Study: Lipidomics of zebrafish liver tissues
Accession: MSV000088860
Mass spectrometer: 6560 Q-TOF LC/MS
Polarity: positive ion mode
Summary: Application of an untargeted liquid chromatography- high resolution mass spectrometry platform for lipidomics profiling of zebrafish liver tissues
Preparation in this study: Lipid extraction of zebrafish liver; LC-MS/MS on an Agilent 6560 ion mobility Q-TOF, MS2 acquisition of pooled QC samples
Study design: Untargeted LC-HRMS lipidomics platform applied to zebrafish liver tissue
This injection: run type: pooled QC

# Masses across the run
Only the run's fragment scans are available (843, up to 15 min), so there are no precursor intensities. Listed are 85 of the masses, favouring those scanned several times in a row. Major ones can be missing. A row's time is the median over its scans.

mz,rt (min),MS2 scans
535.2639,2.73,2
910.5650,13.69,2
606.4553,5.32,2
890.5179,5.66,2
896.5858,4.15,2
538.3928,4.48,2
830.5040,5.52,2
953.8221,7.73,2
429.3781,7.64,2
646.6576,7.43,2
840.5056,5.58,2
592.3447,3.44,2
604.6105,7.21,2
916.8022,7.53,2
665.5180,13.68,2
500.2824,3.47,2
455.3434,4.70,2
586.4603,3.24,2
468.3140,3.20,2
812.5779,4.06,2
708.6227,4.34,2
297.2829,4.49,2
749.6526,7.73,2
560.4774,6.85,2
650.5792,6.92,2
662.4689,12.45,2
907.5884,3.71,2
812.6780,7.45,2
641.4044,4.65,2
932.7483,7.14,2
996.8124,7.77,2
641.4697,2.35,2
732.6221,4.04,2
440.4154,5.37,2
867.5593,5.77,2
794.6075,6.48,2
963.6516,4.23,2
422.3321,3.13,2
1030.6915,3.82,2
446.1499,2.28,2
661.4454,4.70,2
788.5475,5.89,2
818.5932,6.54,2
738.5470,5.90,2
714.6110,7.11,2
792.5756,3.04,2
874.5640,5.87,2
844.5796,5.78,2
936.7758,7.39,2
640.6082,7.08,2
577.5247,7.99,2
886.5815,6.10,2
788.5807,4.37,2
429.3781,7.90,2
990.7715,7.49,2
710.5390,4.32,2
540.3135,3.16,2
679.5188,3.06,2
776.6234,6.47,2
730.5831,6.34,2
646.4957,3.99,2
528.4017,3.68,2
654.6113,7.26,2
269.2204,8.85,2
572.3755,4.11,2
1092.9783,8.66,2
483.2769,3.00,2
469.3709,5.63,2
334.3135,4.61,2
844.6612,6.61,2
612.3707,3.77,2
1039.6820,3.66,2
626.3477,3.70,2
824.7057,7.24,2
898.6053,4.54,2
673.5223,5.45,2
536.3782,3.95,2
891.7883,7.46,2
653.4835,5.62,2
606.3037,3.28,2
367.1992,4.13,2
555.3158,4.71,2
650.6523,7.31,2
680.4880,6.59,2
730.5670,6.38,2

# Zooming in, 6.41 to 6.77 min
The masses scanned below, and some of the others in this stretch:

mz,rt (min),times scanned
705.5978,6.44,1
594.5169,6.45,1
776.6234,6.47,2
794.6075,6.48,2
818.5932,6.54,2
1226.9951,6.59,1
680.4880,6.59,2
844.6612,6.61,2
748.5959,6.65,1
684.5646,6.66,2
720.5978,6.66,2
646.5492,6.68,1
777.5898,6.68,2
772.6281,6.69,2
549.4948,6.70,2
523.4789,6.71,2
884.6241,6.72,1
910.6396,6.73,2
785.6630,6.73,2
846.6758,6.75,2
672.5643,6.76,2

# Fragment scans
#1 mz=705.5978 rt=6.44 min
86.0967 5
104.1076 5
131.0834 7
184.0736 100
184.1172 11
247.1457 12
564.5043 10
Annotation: SM 34:0;O2, C39H81N2O6P, [M+H]+; sphingomyelin by its class-specific fragments. Sum composition; the individual chains are not resolved.
Assigned peaks: 86.0967: C5H12N+; 104.1076: C5H14NO+; 184.0736: C5H15NO4P+; 247.1457: C12H24O3P+

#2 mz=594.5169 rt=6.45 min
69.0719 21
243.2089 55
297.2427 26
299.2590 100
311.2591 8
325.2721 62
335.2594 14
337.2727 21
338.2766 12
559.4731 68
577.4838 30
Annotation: diacylglycerol; DG 33:3; C36H64O5; [M+NH4]+.
Assigned peaks: 243.2089: C18H27+; 297.2427: C18H33O3+; 299.2590: C18H35O3+; 311.2591: C19H35O3+; 325.2721: C20H37O3+; 335.2594: C21H35O3+; 337.2727: C21H37O3+; 559.4731: C36H63O4+; 577.4838: C36H65O5+

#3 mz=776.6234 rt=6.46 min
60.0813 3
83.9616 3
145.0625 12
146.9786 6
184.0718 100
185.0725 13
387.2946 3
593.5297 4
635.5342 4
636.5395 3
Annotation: Ion formula C43H87NO8P+; adduct and structure open. Confidence 1.00.
Assigned peaks: 635.5342: C36H76O6P+

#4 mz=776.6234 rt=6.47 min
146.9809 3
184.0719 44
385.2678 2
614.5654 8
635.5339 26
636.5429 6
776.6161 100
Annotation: Likely formula C43H86NO8P ([M+H]+, ion C43H87NO8P+). Confidence 0.82. Class: Glycerophospholipids.
Assigned peaks: 184.0719: C5H15NO4P+; 614.5654: C37H77NO3P+; 635.5339: C36H76O6P+; 776.6161: C43H87NO8P+ (precursor)
Candidates for C43H86NO8P [M+H]+, with the chance of each: 0.12 CCCCCCCCCCCCCCCCCC(=O)OC(COP(=O)([O-])OCC[N+](C)(C)C)OC(=O)CCCCCCCCCCCCCCCCC; 0.88 something else

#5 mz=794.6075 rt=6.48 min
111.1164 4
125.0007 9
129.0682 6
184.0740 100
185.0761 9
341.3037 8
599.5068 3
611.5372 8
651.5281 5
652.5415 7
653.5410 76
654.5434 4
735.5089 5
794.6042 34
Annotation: Lipid: PC O-38:5 (C46H84NO7P, [M+H]+).
Assigned peaks: 111.1164: C8H15+; 125.0007: C2H6O4P+; 184.0740: C5H15NO4P+; 341.3037: C21H41O3+; 611.5372: C41H71O3+; 652.5415: C39H75NO4P+; 794.6042: C46H85NO7P+ (precursor)

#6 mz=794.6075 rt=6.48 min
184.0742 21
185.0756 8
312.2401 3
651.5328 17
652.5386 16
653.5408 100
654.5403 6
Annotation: Probably PC O-38:5, C46H84NO7P, as [M+H]+. A better scan would help confirm this. Confidence 0.77.
Assigned peaks: 184.0742: C5H15NO4P+; 654.5403: C35H77NO7P+

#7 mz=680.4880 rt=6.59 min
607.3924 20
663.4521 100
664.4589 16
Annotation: Likely Tris(2,4-di-tert-butylphenyl)phosphate, CC(C)(C)c1ccc(OP(=O)(Oc2ccc(C(C)(C)C)cc2C(C)(C)C)Oc2ccc(C(C)(C)C)cc2C(C)(C)C)c(C(C)(C)C)c1 (C42H63O4P, [M+NH4]+). Confidence 0.75. Class: Organic phosphoric acids and derivatives. A better scan would help confirm this.
Assigned peaks: 607.3924: C38H56O4P+; 663.4521: C42H64O4P+; 664.4589: C42H65O4P+•
Candidates for C42H63O4P [M+NH4]+, with the chance of each: 0.75 Tris(2,4-di-tert-butylphenyl)phosphate, CC(C)(C)c1ccc(OP(=O)(Oc2ccc(C(C)(C)C)cc2C(C)(C)C)Oc2ccc(C(C)(C)C)cc2C(C)(C)C)c(C(C)(C)C)c1; 0.25 something else

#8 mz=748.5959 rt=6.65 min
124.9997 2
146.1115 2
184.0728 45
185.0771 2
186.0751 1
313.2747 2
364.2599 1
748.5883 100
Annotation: Likely formula C41H82NO8P ([M+H]+, ion C41H83NO8P+). Confidence 0.95.
Assigned peaks: 124.9997: C2H6O4P+; 184.0728: C5H15NO4P+; 748.5883: C41H83NO8P+ (precursor)

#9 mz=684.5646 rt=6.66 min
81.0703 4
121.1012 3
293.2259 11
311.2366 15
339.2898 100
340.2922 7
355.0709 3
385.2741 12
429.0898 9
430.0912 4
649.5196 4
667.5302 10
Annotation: Fragments are those of a diacylglycerol. Mass fits DG 18:1_22:6, C43H70O5, as [M+NH4]+. Double-bond positions are not determined.
Assigned peaks: 293.2259: C22H29+; 311.2366: C22H31O+; 339.2898: C21H39O3+; 385.2741: C25H37O3+; 649.5196: C43H69O4+; 667.5302: C43H71O5+

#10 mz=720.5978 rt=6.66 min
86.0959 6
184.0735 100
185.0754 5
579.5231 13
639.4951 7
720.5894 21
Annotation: Level 3: PC O-32:0 | C40H82NO7P | [M+H]+. Only the total of carbons and double bonds is known.
Assigned peaks: 86.0959: C5H12N+; 184.0735: C5H15NO4P+; 720.5894: C40H83NO7P+ (precursor)

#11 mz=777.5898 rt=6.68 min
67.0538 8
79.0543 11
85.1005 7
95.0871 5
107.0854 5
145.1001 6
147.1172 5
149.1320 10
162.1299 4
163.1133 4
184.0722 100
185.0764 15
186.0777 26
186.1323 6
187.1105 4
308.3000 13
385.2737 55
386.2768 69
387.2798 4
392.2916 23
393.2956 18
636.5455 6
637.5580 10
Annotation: Low-mass fragments fit 149.1320 C11H17+, 85.1005 C6H13+, 79.0543 C6H7+, 67.0538 C5H7+.

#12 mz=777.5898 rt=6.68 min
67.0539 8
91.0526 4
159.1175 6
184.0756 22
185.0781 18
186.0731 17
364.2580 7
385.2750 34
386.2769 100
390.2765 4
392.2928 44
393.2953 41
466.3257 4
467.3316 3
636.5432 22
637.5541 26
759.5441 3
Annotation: Low-mass fragments fit 159.1175 C12H15+, 67.0539 C5H7+.

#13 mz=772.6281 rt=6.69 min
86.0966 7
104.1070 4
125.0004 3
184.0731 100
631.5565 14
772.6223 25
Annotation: ether phosphatidylcholine; PC O-36:2; C44H86NO7P; [M+H]+. Sum composition; the individual chains are not resolved.
Assigned peaks: 86.0966: C5H12N+; 104.1070: C5H14NO+; 184.0731: C5H15NO4P+; 772.6223: C44H87NO7P+ (precursor)

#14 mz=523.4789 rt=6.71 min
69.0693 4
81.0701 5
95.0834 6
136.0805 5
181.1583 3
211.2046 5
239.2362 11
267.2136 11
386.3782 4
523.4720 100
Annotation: Best ion formula, uncertain: C33H63O4+. A better scan would help confirm this. Confidence 0.82.
Assigned peaks: 69.0693: C5H9+; 81.0701: C6H9+; 181.1583: C12H21O+; 211.2046: C14H27O+; 239.2362: C16H31O+; 523.4720: C33H63O4+ (precursor)

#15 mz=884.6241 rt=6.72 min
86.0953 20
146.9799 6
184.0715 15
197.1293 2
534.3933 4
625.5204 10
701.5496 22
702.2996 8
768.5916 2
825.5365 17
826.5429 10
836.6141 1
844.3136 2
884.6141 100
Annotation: Likely formula C50H88NO8P ([M+Na]+, ion C50H88NNaO8P+). Confidence 0.91. Class: Glycerophospholipids.
Assigned peaks: 86.0953: C5H12N+; 625.5204: C41H69O4+; 825.5365: C47H79NaO8P+; 826.5429: C47H80NaO8P+•; 884.6141: C50H88NNaO8P+ (precursor)

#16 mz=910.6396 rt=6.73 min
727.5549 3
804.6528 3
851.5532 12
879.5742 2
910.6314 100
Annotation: A weak lead: PC 46:10, C54H89NO8P, [M]+. Confidence 0.54.
Assigned peaks: 851.5532: C51H80O8P+; 910.6314: C54H89NO8P+ (precursor)

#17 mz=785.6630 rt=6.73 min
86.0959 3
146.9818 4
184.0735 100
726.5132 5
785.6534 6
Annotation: Lipid SM 40:2;O2 (C45H89N2O6P, [M+H]+); chains and positions are not fixed. Confidence 0.96.
Assigned peaks: 184.0735: C5H15NO4P+; 785.6534: C45H90N2O6P+ (precursor)

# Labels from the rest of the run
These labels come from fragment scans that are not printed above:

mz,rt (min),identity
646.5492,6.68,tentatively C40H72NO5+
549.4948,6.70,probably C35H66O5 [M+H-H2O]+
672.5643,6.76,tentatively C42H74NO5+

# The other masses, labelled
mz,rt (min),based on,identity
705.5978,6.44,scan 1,"SM 34:0;O2, C39H81N2O6P [M+H]+"
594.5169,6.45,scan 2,"DG 33:3, C36H64O5 [M+NH4]+"
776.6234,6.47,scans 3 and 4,probably C43H86NO8P [M+H]+
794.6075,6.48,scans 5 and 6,"PC O-38:5, C46H84NO7P [M+H]+"
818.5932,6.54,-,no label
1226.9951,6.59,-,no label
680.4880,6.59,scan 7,"likely Tris(2,4-di-tert-butylphenyl)phosphate, C42H63O4P [M+NH4]+, usually a lab contaminant"
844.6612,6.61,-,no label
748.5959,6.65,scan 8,probably C41H82NO8P [M+H]+
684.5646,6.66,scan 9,"DG 18:1_22:6, C43H70O5 [M+NH4]+"
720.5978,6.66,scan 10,"PC O-32:0, C40H82NO7P [M+H]+"
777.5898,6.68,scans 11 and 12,no label
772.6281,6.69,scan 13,"PC O-36:2, C44H86NO7P [M+H]+"
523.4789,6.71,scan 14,tentatively C33H63O4+
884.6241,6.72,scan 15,probably C50H88NO8P [M+Na]+
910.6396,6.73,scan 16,"tentatively PC 46:10, C54H89NO8P [M]+"
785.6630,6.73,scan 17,"SM 40:2;O2, C45H89N2O6P [M+H]+"
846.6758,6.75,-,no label